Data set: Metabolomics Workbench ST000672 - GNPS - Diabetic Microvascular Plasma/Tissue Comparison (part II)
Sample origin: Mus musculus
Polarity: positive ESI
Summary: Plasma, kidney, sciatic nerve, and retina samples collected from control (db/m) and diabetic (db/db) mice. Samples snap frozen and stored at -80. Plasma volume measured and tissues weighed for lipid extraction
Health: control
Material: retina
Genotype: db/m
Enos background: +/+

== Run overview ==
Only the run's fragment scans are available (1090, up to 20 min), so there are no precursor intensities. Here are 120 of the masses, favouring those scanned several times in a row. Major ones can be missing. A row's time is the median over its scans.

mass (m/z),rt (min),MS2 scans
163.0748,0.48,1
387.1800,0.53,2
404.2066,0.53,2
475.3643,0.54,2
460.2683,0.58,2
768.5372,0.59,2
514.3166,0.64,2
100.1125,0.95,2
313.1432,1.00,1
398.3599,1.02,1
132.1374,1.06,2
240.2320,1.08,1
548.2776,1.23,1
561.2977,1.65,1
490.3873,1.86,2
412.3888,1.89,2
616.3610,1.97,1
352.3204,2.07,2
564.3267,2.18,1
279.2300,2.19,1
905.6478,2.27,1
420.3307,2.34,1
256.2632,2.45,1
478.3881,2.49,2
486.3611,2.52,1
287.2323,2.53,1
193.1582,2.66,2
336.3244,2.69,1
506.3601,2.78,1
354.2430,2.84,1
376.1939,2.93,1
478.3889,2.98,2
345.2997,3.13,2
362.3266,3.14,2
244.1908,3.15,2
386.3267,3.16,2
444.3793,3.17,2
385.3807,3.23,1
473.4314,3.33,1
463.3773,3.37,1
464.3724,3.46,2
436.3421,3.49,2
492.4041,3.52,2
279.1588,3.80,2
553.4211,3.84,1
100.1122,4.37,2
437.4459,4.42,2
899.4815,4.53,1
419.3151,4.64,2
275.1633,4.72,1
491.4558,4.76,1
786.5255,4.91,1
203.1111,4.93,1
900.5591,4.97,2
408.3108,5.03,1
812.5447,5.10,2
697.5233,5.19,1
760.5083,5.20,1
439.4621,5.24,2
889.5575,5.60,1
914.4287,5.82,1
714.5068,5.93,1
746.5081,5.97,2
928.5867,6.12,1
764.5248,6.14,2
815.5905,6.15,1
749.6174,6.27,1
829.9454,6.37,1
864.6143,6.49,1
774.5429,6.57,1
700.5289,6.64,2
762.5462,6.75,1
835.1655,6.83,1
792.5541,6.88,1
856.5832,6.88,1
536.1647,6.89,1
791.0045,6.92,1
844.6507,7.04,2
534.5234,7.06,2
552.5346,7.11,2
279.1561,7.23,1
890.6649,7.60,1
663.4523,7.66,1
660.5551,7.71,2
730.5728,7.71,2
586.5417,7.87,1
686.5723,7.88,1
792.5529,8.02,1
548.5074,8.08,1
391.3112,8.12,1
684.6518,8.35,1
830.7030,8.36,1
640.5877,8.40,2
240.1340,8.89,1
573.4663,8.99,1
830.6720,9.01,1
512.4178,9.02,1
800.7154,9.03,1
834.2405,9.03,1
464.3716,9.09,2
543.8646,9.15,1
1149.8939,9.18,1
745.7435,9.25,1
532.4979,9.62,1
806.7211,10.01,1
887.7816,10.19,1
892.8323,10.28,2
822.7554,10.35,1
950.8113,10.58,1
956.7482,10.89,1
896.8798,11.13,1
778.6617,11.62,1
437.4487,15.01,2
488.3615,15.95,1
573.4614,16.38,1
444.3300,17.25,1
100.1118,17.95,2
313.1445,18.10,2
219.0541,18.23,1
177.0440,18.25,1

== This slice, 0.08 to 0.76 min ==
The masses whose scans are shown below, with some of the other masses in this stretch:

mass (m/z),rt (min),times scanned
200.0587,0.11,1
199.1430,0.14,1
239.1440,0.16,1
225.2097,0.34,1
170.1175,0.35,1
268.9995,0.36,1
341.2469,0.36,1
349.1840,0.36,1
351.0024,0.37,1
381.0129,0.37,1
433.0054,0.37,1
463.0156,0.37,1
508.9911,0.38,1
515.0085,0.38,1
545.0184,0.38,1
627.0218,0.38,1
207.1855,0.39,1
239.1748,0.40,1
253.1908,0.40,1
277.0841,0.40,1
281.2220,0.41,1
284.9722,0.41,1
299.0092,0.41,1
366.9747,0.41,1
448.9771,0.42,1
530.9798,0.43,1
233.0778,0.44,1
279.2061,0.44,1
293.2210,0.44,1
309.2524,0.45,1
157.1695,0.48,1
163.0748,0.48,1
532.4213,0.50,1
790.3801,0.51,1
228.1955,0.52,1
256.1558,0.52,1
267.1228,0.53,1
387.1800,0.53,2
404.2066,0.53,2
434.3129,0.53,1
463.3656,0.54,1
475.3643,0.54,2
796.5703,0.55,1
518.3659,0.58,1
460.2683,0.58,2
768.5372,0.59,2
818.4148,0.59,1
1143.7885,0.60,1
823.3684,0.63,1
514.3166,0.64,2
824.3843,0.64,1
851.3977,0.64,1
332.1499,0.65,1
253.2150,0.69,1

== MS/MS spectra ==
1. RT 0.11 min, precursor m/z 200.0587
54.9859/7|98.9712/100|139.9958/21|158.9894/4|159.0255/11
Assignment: Likely calcium adduct ion: CaC7H14NO3+.

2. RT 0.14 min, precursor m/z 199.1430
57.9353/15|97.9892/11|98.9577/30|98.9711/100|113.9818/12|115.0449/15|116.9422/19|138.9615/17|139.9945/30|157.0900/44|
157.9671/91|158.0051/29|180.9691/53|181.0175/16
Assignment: No confident match or formula.

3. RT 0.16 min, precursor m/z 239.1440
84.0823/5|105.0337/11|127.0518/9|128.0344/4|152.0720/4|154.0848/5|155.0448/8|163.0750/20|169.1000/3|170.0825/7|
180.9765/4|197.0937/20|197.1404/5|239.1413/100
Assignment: Unknown.

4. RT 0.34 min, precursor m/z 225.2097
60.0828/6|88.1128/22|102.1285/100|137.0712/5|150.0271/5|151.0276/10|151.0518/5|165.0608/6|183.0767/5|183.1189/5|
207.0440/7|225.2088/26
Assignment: By mass alone: 102.1285 C6H16N+, 88.1128 C5H14N+.

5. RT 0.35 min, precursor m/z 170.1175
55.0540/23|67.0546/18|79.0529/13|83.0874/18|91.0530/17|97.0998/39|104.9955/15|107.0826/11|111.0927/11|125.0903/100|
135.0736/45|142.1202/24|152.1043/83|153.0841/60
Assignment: Ion formula probably C9H16NO2+. Another ion of the same compound would help confirm this.

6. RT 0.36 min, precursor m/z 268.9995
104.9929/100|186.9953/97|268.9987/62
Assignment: Likely salt cluster ion: C6H9O6Na4+. This scan alone may not settle the call.

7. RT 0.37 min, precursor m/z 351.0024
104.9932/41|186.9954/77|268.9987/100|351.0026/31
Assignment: Likely salt cluster ion: C8H12O8Na5+.

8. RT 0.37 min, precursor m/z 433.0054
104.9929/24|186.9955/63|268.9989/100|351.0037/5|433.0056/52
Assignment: Likely salt cluster ion: C10H15O10Na6+.

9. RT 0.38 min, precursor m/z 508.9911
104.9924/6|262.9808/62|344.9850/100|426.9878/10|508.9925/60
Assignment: Likely inorganic or metal-containing ion.

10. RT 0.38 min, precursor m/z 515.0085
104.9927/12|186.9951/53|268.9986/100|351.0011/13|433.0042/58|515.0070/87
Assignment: Likely salt cluster ion: C12H18O12Na7+.

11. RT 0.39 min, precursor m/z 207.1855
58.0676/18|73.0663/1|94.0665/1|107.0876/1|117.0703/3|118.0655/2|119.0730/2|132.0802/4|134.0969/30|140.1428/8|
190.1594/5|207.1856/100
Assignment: C13H23N2+; most likely C13H22N2 as [M+H]+. No structure assigned.
Assigned peaks:
  207.1856 C13H23N2+ (precursor)
  190.1594 C13H20N+ loss of NH3
  140.1428 C9H18N+ loss of C4H5N
  134.0969 C9H12N+ loss of C4H11N
Chance of each structure for C13H22N2 [M+H]+:
  15% 2,2,6,6-tetramethyl-4-pyrrol-1-ylpiperidine, CC1(C)CC(n2cccc2)CC(C)(C)N1
  7% 2,2,6,6-tetramethyl-4-(1H-pyrrol-2-yl)piperidine, CC1(C)CC(c2ccc[nH]2)CC(C)(C)N1
  78% something else

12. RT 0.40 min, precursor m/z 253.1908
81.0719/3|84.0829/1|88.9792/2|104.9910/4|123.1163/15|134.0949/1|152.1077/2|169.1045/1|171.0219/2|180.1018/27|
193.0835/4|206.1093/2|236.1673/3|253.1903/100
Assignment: Ion formula probably C14H25N2O2+. This scan alone may not settle the call.
Assigned peaks:
  253.1903 C14H25N2O2+ (precursor)
  180.1018 C10H14NO2+ loss of C4H11N
  152.1077 C9H14NO+ loss of C5H11NO
  123.1163 C9H15+ loss of C5H10N2O2
Chance of each structure for C14H24N2O2 [M+H]+:
  15% 1-(2,2,6,6-tetramethylpiperidin-4-yl)piperidine-2,6-dione, CC1(C)CC(N2C(=O)CCCC2=O)CC(C)(C)N1
  9% CC1CC(=O)N(C2CC(C)(C)NC(C)(C)C2)C1=O
  76% something else

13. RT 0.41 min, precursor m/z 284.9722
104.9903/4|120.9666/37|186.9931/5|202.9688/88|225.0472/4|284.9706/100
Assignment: Likely inorganic or metal-containing ion.

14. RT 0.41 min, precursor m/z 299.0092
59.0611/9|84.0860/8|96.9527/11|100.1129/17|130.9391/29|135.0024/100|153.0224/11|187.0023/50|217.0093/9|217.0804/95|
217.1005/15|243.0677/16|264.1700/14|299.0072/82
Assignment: By mass alone: 59.0611 C2H7N2+.

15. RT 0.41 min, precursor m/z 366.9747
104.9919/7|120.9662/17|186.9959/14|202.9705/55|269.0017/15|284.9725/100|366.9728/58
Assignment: Likely inorganic or metal-containing ion.

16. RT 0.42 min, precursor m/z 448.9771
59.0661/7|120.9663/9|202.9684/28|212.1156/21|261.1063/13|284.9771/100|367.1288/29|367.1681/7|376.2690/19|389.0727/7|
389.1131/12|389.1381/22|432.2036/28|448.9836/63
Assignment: Likely inorganic or metal-containing ion. This scan alone may not settle the call.

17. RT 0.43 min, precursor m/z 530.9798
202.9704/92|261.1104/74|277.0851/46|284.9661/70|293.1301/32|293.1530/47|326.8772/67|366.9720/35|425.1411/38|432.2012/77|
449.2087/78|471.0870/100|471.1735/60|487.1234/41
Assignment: Likely inorganic or metal-containing ion. This scan alone may not settle the call.

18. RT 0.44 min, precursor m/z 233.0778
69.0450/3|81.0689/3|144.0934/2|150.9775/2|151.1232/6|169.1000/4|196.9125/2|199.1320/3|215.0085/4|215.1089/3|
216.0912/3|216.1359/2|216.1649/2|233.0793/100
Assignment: By mass alone: 69.0450 C3H5N2+.

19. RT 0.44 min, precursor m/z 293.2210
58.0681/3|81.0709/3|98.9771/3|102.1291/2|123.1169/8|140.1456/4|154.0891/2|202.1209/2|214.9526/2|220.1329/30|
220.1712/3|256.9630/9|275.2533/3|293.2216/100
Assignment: C17H29N2O2+; most likely C17H28N2O2 as [M+H]+. No structure assigned. This scan alone may not settle the call.
Assigned peaks:
  293.2216 C17H29N2O2+ (precursor)
  220.1712 C14H22NO+ loss of C3H7NO
  220.1329 C13H18NO2+ loss of C4H11N
  123.1169 C9H15+ loss of C8H14N2O2
  81.0709 C6H9+
Chance of each structure for C17H28N2O2 [M+H]+:
  24% CC1(C)CC(n2c(O)c3c(c2O)CCCC3)CC(C)(C)N1
  76% something else

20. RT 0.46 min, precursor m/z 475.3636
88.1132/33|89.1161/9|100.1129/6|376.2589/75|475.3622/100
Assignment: By mass alone: 100.1129 C6H14N+, 88.1132 C5H14N+. Tentative formulas, best first: C27H47N4O3+ 0.11.

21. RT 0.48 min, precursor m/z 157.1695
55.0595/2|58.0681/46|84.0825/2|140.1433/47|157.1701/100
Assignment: Neutral losses: NH3 to 140.1433. By mass alone: 140.1433 C9H18N+.

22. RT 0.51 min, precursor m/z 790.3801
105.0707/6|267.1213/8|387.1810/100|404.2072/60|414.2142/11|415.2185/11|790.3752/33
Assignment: Ion formula probably C44H56NO12+. Another ion of the same compound would help confirm this.
Assigned peaks:
  790.3752 C44H56NO12+ (precursor)
  415.2185 C17H35O11+
  414.2142 C20H32NO8+
  404.2072 C22H30NO6+
  387.1810 C22H27O6+
  267.1213 C14H19O5+
  105.0707 C8H9+

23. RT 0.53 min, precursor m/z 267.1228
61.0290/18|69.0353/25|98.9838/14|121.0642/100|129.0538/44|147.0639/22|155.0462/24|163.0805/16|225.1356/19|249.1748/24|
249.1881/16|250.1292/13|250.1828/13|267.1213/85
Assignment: Ion formula probably C14H19O5+. This scan alone may not settle the call.

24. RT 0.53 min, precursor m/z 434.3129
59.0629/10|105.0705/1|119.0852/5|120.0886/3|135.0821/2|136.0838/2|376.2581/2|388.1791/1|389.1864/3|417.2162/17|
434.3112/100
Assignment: By mass alone: 119.0852 C9H11+, 105.0705 C8H9+.

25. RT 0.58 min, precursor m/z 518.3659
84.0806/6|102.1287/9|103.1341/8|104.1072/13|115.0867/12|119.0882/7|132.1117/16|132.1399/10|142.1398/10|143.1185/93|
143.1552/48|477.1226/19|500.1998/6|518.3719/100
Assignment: By mass alone: 143.1552 C8H19N2+, 143.1185 C7H15N2O+, 115.0867 C5H11N2O+, 104.1072 C5H14NO+, 102.1287 C6H16N+, 84.0806 C5H10N+.

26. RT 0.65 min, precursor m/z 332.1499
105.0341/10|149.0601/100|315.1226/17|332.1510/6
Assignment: [M+NH4]+ of C18H18O5, probably Diethylene glycol dibenzoate, O=C(OCCOCCOC(=O)c1ccccc1)c1ccccc1.
Assigned peaks:
  332.1510 C18H22NO5+ (precursor)
  315.1226 C18H19O5+ loss of NH3
  149.0601 C9H9O2+ (piece *CCOC(=O)c1ccccc1)
  105.0341 C7H5O+ benzoyl
Chance of each structure for C18H18O5 [M+NH4]+:
  87% Diethylene glycol dibenzoate, O=C(OCCOCCOC(=O)c1ccccc1)c1ccccc1
  13% something else

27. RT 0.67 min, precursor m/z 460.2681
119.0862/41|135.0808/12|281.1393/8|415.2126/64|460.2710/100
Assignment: Ion formula probably C26H38NO6+.
Assigned peaks:
  460.2710 C26H38NO6+ (precursor)
  415.2126 C24H31O6+ loss of C2H7N
  281.1393 C15H21O5+ loss of C11H17NO
  135.0808 C9H11O+
  119.0862 C9H11+

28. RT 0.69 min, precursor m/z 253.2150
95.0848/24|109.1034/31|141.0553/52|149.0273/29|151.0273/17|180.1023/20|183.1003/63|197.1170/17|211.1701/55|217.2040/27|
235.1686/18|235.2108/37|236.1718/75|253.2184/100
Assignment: Ion formula probably C16H29O2+. This scan alone may not settle the call.

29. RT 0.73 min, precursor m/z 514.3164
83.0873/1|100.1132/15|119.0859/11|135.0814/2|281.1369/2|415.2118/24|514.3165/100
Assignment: Tentative formulas, best first: C30H44NO6+ 0.61. If C30H44NO6+: assigned product ions: 415.2118 C24H31O6+, 281.1369 C15H21O5+, 135.0814 C9H11O+, 119.0859 C9H11+, 100.1132 C6H14N+.

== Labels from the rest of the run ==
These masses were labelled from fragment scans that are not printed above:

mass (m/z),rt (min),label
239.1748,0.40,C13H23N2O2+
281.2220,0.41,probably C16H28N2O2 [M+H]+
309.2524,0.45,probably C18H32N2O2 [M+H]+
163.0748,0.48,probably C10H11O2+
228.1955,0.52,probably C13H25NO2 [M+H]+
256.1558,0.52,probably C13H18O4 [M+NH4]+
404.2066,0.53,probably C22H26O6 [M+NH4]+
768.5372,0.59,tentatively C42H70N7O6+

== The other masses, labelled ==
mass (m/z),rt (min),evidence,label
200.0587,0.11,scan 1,probably a calcium adduct ion
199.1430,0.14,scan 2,not assigned
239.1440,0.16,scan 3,not assigned
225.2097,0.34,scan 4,not assigned
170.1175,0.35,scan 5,tentatively C9H16NO2+
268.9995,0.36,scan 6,probably a salt cluster ion
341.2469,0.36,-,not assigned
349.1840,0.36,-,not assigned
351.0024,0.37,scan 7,probably a salt cluster ion
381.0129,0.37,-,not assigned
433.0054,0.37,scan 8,probably a salt cluster ion
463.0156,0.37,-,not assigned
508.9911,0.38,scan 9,probably an inorganic or metal-containing ion
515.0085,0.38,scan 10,probably a salt cluster ion
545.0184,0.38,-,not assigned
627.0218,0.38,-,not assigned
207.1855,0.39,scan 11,probably C13H22N2 [M+H]+
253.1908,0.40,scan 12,tentatively C14H25N2O2+
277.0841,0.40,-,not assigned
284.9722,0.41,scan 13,probably an inorganic or metal-containing ion
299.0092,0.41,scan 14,not assigned
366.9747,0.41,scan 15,probably an inorganic or metal-containing ion
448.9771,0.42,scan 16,probably an inorganic or metal-containing ion
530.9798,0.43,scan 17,probably an inorganic or metal-containing ion
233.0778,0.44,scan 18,not assigned
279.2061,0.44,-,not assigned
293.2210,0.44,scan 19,probably C17H28N2O2 [M+H]+
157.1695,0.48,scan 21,not assigned
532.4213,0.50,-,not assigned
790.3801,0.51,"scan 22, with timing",probably [2M+NH4]+ of the molecule that gives 404.2066 (C22H26O6)
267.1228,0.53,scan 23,tentatively C14H19O5+
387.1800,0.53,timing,probably [M+H]+ of the molecule that gives 404.2066 (C22H26O6)
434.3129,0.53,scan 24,not assigned
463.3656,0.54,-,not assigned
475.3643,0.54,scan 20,not assigned
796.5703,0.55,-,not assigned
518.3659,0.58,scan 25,not assigned
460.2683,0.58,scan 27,tentatively C26H38NO6+
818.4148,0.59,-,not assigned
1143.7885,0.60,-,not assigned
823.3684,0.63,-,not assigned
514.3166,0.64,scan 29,not assigned
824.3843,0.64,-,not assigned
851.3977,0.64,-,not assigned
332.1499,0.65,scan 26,"likely Diethylene glycol dibenzoate, C18H18O5 [M+NH4]+, usually a lab contaminant"
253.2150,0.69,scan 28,tentatively C16H29O2+

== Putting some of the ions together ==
- At 0.53 min, 3 masses probably come from one molecule, C22H26O6: 404.2066 [M+NH4]+, 387.1800 [M+H]+ and 790.3801 [2M+NH4]+.